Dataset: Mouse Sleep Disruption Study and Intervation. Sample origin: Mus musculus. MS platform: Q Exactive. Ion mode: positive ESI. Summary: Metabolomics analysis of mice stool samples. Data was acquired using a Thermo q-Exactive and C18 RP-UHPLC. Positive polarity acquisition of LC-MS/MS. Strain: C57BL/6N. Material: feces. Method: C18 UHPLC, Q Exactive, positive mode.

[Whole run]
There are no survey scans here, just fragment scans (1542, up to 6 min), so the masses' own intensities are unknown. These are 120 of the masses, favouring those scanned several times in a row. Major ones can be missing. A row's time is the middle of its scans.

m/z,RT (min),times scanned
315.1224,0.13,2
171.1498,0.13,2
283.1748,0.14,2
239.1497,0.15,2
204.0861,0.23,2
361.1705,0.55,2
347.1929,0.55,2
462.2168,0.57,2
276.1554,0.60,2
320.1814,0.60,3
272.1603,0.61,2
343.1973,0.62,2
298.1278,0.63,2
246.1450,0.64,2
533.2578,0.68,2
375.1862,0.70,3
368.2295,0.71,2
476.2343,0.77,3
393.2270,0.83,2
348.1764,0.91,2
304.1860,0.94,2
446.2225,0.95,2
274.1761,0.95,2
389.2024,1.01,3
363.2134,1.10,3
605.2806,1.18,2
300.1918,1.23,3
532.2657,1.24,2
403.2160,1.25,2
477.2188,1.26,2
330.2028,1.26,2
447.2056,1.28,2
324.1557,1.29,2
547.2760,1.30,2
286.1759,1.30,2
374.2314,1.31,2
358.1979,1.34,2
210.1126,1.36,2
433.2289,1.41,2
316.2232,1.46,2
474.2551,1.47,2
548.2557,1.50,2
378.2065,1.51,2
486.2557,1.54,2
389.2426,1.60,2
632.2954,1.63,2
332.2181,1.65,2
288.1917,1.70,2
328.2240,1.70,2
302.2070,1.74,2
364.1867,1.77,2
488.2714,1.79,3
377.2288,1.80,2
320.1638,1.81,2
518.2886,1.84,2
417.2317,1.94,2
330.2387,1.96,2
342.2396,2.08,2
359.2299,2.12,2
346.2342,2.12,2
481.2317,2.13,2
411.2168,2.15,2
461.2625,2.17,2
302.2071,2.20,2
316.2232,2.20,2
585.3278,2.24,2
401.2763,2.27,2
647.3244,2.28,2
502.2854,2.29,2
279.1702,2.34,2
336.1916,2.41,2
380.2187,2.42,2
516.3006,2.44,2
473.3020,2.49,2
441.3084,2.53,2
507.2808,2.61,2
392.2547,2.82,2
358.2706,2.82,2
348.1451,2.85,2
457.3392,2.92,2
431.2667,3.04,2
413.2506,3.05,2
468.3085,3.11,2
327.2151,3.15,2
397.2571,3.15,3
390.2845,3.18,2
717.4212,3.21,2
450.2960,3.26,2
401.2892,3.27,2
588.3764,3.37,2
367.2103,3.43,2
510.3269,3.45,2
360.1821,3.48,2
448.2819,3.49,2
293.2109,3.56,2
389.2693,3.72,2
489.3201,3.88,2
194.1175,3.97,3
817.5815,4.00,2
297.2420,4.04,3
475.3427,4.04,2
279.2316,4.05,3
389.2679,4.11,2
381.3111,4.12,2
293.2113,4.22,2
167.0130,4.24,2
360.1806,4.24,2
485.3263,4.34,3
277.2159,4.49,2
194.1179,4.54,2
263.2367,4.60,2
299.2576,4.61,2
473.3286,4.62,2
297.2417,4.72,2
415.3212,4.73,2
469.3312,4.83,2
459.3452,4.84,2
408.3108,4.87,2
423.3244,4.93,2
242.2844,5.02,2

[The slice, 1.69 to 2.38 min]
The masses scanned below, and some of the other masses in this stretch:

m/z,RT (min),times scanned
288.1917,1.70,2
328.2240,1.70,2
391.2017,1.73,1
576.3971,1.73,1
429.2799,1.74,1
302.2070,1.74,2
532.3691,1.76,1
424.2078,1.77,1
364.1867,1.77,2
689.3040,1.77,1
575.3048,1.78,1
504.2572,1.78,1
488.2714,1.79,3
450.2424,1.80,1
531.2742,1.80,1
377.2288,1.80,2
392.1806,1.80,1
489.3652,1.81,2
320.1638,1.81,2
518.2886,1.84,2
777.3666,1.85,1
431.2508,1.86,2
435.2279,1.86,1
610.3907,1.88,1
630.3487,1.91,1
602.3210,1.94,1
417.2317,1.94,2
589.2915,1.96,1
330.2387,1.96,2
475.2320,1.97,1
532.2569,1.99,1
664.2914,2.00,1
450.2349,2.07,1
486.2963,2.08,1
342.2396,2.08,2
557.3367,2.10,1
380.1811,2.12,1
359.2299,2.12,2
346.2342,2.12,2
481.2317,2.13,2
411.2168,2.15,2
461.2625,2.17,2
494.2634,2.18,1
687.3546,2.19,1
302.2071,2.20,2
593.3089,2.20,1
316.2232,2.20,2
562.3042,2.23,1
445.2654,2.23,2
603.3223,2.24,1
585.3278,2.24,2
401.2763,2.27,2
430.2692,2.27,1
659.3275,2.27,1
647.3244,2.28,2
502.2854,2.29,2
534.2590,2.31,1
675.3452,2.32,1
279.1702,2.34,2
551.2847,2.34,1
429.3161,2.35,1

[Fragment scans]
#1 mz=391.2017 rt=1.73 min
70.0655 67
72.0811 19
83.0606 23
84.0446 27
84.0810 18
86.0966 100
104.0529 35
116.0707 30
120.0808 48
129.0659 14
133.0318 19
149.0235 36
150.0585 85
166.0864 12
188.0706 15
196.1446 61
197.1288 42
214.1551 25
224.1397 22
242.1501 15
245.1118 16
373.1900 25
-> Tentatively Gln-Leu-Met, CSCCC(NC(=O)C(CC(C)C)NC(=O)C(N)CCC(N)=O)C(=O)O or a related isomer (C16H30N4O5S, [M+H]+). This scan alone may not settle the call. (p = 0.51).
Peaks:
  m/z 70.0655 C4H8N+
  m/z 72.0811 C4H10N+
  m/z 83.0606 C4H7N2+
  m/z 84.0446 C4H6NO+
  m/z 84.0810 C5H10N+
  m/z 86.0966 C5H12N+
  m/z 104.0529 C4H10NS+
  m/z 116.0707 C5H10NO2+
  m/z 129.0659 C5H9N2O2+
  m/z 133.0318 C5H9O2S+
  m/z 149.0235 C8H5O3+
  m/z 150.0585 C5H12NO2S+
  m/z 166.0864 C9H12NO2+
  m/z 188.0706 C11H10NO2+
  m/z 196.1446 C10H18N3O+ (loss of C6H13NO4S)
  m/z 197.1288 C10H17N2O2+ (loss of C6H14N2O3S)
  m/z 214.1551 C10H20N3O2+ (loss of C6H11NO3S)
  m/z 224.1397 C11H18N3O2+ (loss of C5H13NO3S)
  m/z 242.1501 C11H20N3O3+ (loss of C5H11NO2S)
  m/z 245.1118 C14H17N2S+
  m/z 373.1900 C16H29N4O4S+ (loss of H2O)
Chance of each structure for C16H30N4O5S [M+H]+:
  Gln-Leu-Met, CSCCC(NC(=O)C(CC(C)C)NC(=O)C(N)CCC(N)=O)C(=O)O 15%
  Gln-Ile-Met, CCC(C)C(NC(=O)C(N)CCC(N)=O)C(=O)NC(CCSC)C(=O)O 11%
  none of these 74%

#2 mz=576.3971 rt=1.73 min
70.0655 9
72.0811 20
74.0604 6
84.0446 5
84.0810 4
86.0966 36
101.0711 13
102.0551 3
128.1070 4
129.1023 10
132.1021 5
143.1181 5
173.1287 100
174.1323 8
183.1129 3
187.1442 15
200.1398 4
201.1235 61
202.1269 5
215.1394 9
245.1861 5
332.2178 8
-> Small ions: 101.0711 C4H9N2O+, 86.0966 C5H12N+, 74.0604 C3H8NO+, 72.0811 C4H10N+, 70.0655 C4H8N+. Often a marker: 86.0966 (leucine or isoleucine immonium); isomers are possible.

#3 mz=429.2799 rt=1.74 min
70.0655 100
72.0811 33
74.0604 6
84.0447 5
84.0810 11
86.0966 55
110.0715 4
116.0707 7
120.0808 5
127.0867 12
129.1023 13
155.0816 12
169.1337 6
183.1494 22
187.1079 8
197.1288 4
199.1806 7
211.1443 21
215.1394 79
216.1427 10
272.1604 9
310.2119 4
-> Small ions: 116.0707 C5H10NO2+, 86.0966 C5H12N+, 84.0810 C5H10N+, 84.0447 C4H6NO+, 74.0604 C3H8NO+, 72.0811 C4H10N+, 70.0655 C4H8N+. Often a marker: 86.0966 (leucine or isoleucine immonium), 70.0655 (proline immonium); isomers are possible.

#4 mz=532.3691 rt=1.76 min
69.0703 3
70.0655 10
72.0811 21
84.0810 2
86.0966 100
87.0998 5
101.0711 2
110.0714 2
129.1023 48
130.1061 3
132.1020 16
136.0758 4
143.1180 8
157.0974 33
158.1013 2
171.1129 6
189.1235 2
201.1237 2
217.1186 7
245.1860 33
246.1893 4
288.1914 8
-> Small ions: 157.0974 C7H13N2O2+, 86.0966 C5H12N+, 72.0811 C4H10N+, 70.0655 C4H8N+. Often a marker: 86.0966 (leucine or isoleucine immonium); isomers are possible.

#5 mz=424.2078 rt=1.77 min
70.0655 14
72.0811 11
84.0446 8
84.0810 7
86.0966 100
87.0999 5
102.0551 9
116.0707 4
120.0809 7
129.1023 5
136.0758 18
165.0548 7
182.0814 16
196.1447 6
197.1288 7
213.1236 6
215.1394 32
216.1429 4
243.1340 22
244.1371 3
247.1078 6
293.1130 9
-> Tentatively Glu-Leu-Tyr, CC(C)CC(NC(=O)C(N)CCC(=O)O)C(=O)NC(Cc1ccc(O)cc1)C(=O)O or a related isomer (C20H29N3O7, [M+H]+). (p = 0.52). Class: Polypeptides.
Peaks:
  m/z 70.0655 C4H8N+
  m/z 72.0811 C4H10N+
  m/z 84.0446 C4H6NO+
  m/z 84.0810 C5H10N+
  m/z 86.0966 C5H12N+
  m/z 102.0551 C4H8NO2+
  m/z 136.0758 C8H10NO+
  m/z 165.0548 C9H9O3+
  m/z 182.0814 C9H12NO3+
  m/z 196.1447 C10H18N3O+
  m/z 197.1288 C10H17N2O2+
  m/z 213.1236 C10H17N2O3+
  m/z 215.1394 C10H19N2O3+
  m/z 243.1340 C11H19N2O4+ (loss of C9H11NO3)
  m/z 247.1078 C13H15N2O3+ (loss of C7H15NO4)
  m/z 293.1130 C14H17N2O5+ (loss of C6H13NO2)
Chance of each structure for C20H29N3O7 [M+H]+:
  Glu-Leu-Tyr, CC(C)CC(NC(=O)C(N)CCC(=O)O)C(=O)NC(Cc1ccc(O)cc1)C(=O)O 7%
  Leu-Glu-Tyr, CC(C)CC(N)C(=O)NC(CCC(=O)O)C(=O)NC(Cc1ccc(O)cc1)C(=O)O 5%
  Glu-Ile-Tyr, CCC(C)C(NC(=O)C(N)CCC(=O)O)C(=O)NC(Cc1ccc(O)cc1)C(=O)O 4%
  Ile-Glu-Tyr, CCC(C)C(N)C(=O)NC(CCC(=O)O)C(=O)NC(Cc1ccc(O)cc1)C(=O)O 3%
  none of these 81%

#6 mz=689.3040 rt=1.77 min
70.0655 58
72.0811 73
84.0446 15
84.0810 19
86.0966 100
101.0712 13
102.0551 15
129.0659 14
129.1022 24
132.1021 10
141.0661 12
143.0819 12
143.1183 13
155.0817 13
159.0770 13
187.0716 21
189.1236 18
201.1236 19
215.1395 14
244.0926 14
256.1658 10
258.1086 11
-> Small ions: 155.0817 C7H11N2O2+, 143.1183 C7H15N2O+, 143.0819 C6H11N2O2+, 141.0661 C6H9N2O2+, 132.1021 C6H14NO2+, 129.0659 C5H9N2O2+, 102.0551 C4H8NO2+, 101.0712 C4H9N2O+, 86.0966 C5H12N+, 84.0810 C5H10N+, 84.0446 C4H6NO+, 72.0811 C4H10N+, 70.0655 C4H8N+. Often a marker: 86.0966 (leucine or isoleucine immonium), 84.0810 (lysine or pipecolate immonium), 70.0655 (proline immonium); isomers are possible.

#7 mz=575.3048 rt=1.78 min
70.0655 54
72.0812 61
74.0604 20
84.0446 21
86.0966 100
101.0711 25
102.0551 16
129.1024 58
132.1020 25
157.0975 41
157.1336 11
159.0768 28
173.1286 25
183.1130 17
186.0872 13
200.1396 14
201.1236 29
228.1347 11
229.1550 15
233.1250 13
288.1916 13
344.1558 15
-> Likely formula C24H42N6O10 ([M+H]+, ion C24H43N6O10+). (p = 0.85). Class: Carboxylic acids and derivatives. This scan alone may not settle the call.
Peaks:
  m/z 70.0655 C4H8N+
  m/z 72.0812 C4H10N+
  m/z 74.0604 C3H8NO+
  m/z 84.0446 C4H6NO+
  m/z 86.0966 C5H12N+
  m/z 101.0711 C4H9N2O+
  m/z 102.0551 C4H8NO2+
  m/z 132.1020 C6H14NO2+
  m/z 157.0975 C7H13N2O2+
  m/z 157.1336 C8H17N2O+
  m/z 159.0768 C6H11N2O3+
  m/z 173.1286 C8H17N2O2+
  m/z 183.1130 C9H15N2O2+
  m/z 186.0872 C7H12N3O3+
  m/z 200.1396 C9H18N3O2+
  m/z 201.1236 C9H17N2O3+
  m/z 228.1347 C10H18N3O3+
  m/z 229.1550 C11H21N2O3+
  m/z 233.1250 C8H17N4O4+
  m/z 288.1916 C13H26N3O4+

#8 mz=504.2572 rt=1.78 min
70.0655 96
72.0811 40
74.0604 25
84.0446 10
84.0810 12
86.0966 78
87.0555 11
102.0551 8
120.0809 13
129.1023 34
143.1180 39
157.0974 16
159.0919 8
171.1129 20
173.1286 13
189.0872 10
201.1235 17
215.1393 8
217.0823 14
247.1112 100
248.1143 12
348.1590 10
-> Small ions: 159.0919 C10H11N2+, 157.0974 C7H13N2O2+, 102.0551 C4H8NO2+, 87.0555 C3H7N2O+, 86.0966 C5H12N+, 84.0810 C5H10N+, 84.0446 C4H6NO+, 74.0604 C3H8NO+, 72.0811 C4H10N+, 70.0655 C4H8N+. Often a marker: 86.0966 (leucine or isoleucine immonium), 70.0655 (proline immonium); isomers are possible.

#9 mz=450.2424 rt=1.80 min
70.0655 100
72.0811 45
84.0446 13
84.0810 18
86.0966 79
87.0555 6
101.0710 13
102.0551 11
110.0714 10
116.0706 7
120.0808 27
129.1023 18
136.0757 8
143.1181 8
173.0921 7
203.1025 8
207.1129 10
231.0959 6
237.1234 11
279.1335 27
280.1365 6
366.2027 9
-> Ion formula probably C22H33N4O6+. What was isolated is the M+1 isotope of that ion. (p = 0.65)

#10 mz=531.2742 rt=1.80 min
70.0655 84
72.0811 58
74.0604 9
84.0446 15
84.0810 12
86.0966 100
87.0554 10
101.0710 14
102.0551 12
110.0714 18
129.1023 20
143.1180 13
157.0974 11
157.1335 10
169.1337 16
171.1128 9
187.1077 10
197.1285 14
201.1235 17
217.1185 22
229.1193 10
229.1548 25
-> Ion formula probably C22H39N6O9+. This scan alone may not settle the call. (p = 0.67).
Peaks:
  m/z 70.0655 C4H8N+
  m/z 72.0811 C4H10N+
  m/z 74.0604 C3H8NO+
  m/z 84.0446 C4H6NO+
  m/z 84.0810 C5H10N+
  m/z 86.0966 C5H12N+
  m/z 87.0554 C3H7N2O+
  m/z 101.0710 C4H9N2O+
  m/z 102.0551 C4H8NO2+
  m/z 110.0714 C5H8N3+
  m/z 143.1180 C7H15N2O+
  m/z 157.0974 C7H13N2O2+
  m/z 157.1335 C8H17N2O+
  m/z 169.1337 C9H17N2O+
  m/z 171.1128 C8H15N2O2+
  m/z 187.1077 C8H15N2O3+
  m/z 197.1285 C10H17N2O2+
  m/z 201.1235 C9H17N2O3+
  m/z 217.1185 C9H17N2O4+
  m/z 229.1548 C11H21N2O3+

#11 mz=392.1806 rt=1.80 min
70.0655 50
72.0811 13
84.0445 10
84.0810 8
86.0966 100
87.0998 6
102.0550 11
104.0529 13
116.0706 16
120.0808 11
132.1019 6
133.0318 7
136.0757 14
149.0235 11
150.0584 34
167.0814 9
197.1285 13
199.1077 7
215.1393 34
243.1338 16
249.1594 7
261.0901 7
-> Ion formula probably C19H26N3O6+. Another ion of the same compound would help confirm this. (p = 0.56).
Peaks:
  m/z 70.0655 C4H8N+
  m/z 72.0811 C4H10N+
  m/z 84.0445 C4H6NO+
  m/z 84.0810 C5H10N+
  m/z 86.0966 C5H12N+
  m/z 102.0550 C4H8NO2+
  m/z 116.0706 C5H10NO2+
  m/z 132.1019 C6H14NO2+
  m/z 136.0757 C8H10NO+
  m/z 149.0235 C8H5O3+
  m/z 167.0814 C8H11N2O2+
  m/z 197.1285 C10H17N2O2+ (loss of C9H9NO4)
  m/z 199.1077 C9H15N2O3+ (loss of C10H11NO3)
  m/z 215.1393 C10H19N2O3+ (loss of C9H7NO3)
  m/z 243.1338 C11H19N2O4+ (loss of C8H7NO2)
  m/z 249.1594 C14H21N2O2+ (loss of C5H5NO4)

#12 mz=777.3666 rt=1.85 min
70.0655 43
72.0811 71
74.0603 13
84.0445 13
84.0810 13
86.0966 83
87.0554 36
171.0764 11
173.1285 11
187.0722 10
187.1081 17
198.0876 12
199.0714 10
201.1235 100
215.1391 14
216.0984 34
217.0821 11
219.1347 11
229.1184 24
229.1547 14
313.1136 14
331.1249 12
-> Small ions: 171.0764 C7H11N2O3+, 87.0554 C3H7N2O+, 86.0966 C5H12N+, 84.0810 C5H10N+, 84.0445 C4H6NO+, 74.0603 C3H8NO+, 72.0811 C4H10N+, 70.0655 C4H8N+. Often a marker: 86.0966 (leucine or isoleucine immonium), 70.0655 (proline immonium); isomers are possible.

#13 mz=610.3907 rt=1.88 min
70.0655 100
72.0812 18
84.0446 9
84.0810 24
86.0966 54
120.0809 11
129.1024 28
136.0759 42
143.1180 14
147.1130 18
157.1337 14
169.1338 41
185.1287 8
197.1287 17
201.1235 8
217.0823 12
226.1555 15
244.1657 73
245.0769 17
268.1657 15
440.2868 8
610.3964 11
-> Small ions: 157.1337 C8H17N2O+, 147.1130 C6H15N2O2+, 136.0759 C8H10NO+, 86.0966 C5H12N+, 84.0810 C5H10N+, 84.0446 C4H6NO+, 72.0812 C4H10N+, 70.0655 C4H8N+. Often a marker: 136.0759 (tyrosine immonium), 86.0966 (leucine or isoleucine immonium), 84.0810 (lysine or pipecolate immonium); isomers are possible.

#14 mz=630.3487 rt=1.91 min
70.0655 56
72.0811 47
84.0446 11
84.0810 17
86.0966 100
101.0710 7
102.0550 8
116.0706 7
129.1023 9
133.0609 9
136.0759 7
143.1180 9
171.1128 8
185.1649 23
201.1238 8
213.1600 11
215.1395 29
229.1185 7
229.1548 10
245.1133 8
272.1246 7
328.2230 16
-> Small ions: 136.0759 C8H10NO+, 116.0706 C5H10NO2+, 102.0550 C4H8NO2+, 101.0710 C4H9N2O+, 86.0966 C5H12N+, 84.0810 C5H10N+, 84.0446 C4H6NO+, 72.0811 C4H10N+, 70.0655 C4H8N+. Often a marker: 86.0966 (leucine or isoleucine immonium), 84.0810 (lysine or pipecolate immonium), 70.0655 (proline immonium); isomers are possible.

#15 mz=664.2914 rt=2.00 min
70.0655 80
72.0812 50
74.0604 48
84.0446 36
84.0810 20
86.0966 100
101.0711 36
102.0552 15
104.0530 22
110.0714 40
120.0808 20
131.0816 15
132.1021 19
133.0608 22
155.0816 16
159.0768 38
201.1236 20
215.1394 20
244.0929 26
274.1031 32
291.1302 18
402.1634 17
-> Small ions: 159.0768 C6H11N2O3+, 132.1021 C6H14NO2+, 131.0816 C5H11N2O2+, 102.0552 C4H8NO2+, 101.0711 C4H9N2O+, 86.0966 C5H12N+, 84.0810 C5H10N+, 84.0446 C4H6NO+, 74.0604 C3H8NO+, 72.0812 C4H10N+, 70.0655 C4H8N+. Often a marker: 86.0966 (leucine or isoleucine immonium), 84.0810 (lysine or pipecolate immonium), 84.0446 (glutamate or glutamine fragment); isomers are possible.

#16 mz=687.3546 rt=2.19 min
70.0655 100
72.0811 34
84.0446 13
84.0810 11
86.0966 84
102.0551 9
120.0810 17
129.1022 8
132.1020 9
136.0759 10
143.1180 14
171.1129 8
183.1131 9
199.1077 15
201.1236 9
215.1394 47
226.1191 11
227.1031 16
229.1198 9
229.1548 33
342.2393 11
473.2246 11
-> Likely formula C30H50N6O12 ([M+H]+, ion C30H51N6O12+). (p = 0.76).
Peaks:
  m/z 70.0655 C4H8N+
  m/z 72.0811 C4H10N+
  m/z 84.0446 C4H6NO+
  m/z 84.0810 C5H10N+
  m/z 86.0966 C5H12N+
  m/z 102.0551 C4H8NO2+
  m/z 132.1020 C6H14NO2+
  m/z 136.0759 C8H10NO+
  m/z 143.1180 C7H15N2O+
  m/z 171.1129 C8H15N2O2+
  m/z 183.1131 C9H15N2O2+
  m/z 199.1077 C9H15N2O3+
  m/z 201.1236 C9H17N2O3+
  m/z 215.1394 C10H19N2O3+
  m/z 226.1191 C10H16N3O3+
  m/z 229.1548 C11H21N2O3+
  m/z 342.2393 C17H32N3O4+
  m/z 473.2246 C20H33N4O9+

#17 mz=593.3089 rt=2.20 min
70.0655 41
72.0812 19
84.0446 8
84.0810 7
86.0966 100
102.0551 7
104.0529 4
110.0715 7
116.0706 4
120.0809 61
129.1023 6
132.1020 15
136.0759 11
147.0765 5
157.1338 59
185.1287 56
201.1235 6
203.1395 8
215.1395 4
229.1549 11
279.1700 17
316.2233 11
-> Small ions: 157.1338 C8H17N2O+, 147.0765 C5H11N2O3+, 136.0759 C8H10NO+, 102.0551 C4H8NO2+, 86.0966 C5H12N+, 84.0810 C5H10N+, 84.0446 C4H6NO+, 72.0812 C4H10N+, 70.0655 C4H8N+. Often a marker: 86.0966 (leucine or isoleucine immonium), 70.0655 (proline immonium); isomers are possible. Candidate ion formulas, none certain: C30H45N2O10+ 0.10.

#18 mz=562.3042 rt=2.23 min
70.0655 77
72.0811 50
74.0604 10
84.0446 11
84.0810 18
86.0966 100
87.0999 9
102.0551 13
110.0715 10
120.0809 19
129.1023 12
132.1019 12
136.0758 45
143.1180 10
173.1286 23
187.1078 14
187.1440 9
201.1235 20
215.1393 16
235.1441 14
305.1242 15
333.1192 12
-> Small ions: 102.0551 C4H8NO2+, 86.0966 C5H12N+, 84.0810 C5H10N+, 84.0446 C4H6NO+, 74.0604 C3H8NO+, 72.0811 C4H10N+, 70.0655 C4H8N+. Often a marker: 86.0966 (leucine or isoleucine immonium), 84.0810 (lysine or pipecolate immonium), 70.0655 (proline immonium); isomers are possible.

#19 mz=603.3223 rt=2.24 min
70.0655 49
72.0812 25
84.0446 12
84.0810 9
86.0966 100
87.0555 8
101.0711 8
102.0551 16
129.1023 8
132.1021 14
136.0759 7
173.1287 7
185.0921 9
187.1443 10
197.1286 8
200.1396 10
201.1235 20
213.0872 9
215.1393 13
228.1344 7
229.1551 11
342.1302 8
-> Small ions: 136.0759 C8H10NO+, 132.1021 C6H14NO2+, 102.0551 C4H8NO2+, 101.0711 C4H9N2O+, 87.0555 C3H7N2O+, 86.0966 C5H12N+, 84.0810 C5H10N+, 84.0446 C4H6NO+, 72.0812 C4H10N+, 70.0655 C4H8N+. Often a marker: 86.0966 (leucine or isoleucine immonium), 70.0655 (proline immonium); isomers are possible. Candidate ion formulas, none certain: C39H43N2O4+ 0.12.

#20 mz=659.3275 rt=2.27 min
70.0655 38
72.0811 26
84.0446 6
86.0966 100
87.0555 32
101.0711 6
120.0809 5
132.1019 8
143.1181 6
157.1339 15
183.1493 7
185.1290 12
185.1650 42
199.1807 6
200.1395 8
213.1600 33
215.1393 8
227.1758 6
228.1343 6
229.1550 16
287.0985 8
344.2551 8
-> Small ions: 157.1339 C8H17N2O+, 143.1181 C7H15N2O+, 101.0711 C4H9N2O+, 87.0555 C3H7N2O+, 86.0966 C5H12N+, 84.0446 C4H6NO+, 72.0811 C4H10N+, 70.0655 C4H8N+. Often a marker: 86.0966 (leucine or isoleucine immonium), 70.0655 (proline immonium); isomers are possible.

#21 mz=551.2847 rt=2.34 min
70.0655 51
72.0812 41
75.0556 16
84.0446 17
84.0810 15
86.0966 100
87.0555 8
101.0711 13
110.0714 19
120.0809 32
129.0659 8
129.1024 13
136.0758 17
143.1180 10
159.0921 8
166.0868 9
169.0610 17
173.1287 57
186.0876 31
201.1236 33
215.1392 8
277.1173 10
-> Ion formula probably C25H39N6O8+. (p = 0.69).
Peaks:
  m/z 70.0655 C4H8N+
  m/z 72.0812 C4H10N+
  m/z 75.0556 C2H7N2O+
  m/z 84.0446 C4H6NO+
  m/z 84.0810 C5H10N+
  m/z 86.0966 C5H12N+
  m/z 87.0555 C3H7N2O+
  m/z 101.0711 C4H9N2O+
  m/z 110.0714 C5H8N3+
  m/z 129.0659 C5H9N2O2+
  m/z 136.0758 C8H10NO+
  m/z 143.1180 C7H15N2O+
  m/z 159.0921 C10H11N2+
  m/z 166.0868 C9H12NO2+
  m/z 169.0610 C7H9N2O3+
  m/z 173.1287 C8H17N2O2+
  m/z 186.0876 C7H12N3O3+
  m/z 201.1236 C9H17N2O3+
  m/z 215.1392 C10H19N2O3+

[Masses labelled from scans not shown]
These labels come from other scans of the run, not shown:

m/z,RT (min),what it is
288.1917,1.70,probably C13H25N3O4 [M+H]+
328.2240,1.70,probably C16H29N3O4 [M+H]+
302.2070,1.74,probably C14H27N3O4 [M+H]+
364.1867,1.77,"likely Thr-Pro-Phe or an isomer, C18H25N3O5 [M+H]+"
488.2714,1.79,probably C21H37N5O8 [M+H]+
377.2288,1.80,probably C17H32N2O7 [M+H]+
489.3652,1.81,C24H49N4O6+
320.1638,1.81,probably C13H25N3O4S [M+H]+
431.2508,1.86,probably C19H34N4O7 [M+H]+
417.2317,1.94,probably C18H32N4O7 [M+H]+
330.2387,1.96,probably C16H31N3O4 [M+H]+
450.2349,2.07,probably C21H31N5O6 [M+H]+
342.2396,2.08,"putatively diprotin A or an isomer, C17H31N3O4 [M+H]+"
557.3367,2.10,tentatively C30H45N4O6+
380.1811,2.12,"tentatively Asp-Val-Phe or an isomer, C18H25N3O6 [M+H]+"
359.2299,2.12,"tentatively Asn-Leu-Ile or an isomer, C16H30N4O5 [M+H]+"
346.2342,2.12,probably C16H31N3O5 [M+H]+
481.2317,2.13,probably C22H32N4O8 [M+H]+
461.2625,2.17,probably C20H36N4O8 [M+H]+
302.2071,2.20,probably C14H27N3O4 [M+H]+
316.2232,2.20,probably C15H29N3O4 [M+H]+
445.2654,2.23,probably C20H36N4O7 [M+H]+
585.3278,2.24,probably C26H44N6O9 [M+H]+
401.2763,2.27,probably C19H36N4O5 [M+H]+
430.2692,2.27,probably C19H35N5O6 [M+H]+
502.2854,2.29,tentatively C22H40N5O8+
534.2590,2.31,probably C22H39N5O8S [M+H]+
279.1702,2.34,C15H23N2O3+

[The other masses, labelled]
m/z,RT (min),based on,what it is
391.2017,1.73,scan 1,"tentatively Gln-Leu-Met or an isomer, C16H30N4O5S [M+H]+"
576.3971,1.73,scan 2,not assigned
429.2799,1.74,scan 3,not assigned
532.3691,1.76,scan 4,not assigned
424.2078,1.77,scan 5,"tentatively Glu-Leu-Tyr or an isomer, C20H29N3O7 [M+H]+"
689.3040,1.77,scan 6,not assigned
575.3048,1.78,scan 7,probably C24H42N6O10 [M+H]+
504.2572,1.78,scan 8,not assigned
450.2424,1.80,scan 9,perhaps an isotope peak of C22H33N4O6+
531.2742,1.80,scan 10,tentatively C22H39N6O9+
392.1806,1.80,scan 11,tentatively C19H26N3O6+
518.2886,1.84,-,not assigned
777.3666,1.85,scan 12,not assigned
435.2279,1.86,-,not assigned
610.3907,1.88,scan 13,not assigned
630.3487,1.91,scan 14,not assigned
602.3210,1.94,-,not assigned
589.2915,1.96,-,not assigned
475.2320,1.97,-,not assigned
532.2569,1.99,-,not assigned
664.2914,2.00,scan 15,not assigned
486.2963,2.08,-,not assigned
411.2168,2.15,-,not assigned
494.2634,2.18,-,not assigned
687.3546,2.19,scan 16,probably C30H50N6O12 [M+H]+
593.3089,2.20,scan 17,not assigned
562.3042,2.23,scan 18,not assigned
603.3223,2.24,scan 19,not assigned
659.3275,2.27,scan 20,not assigned
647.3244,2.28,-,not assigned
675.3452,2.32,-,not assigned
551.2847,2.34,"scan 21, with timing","tentatively C25H39N6O8+, though it may just be [M+NH4]+ of the molecule that gives 534.2590 (C22H39N5O8S)"
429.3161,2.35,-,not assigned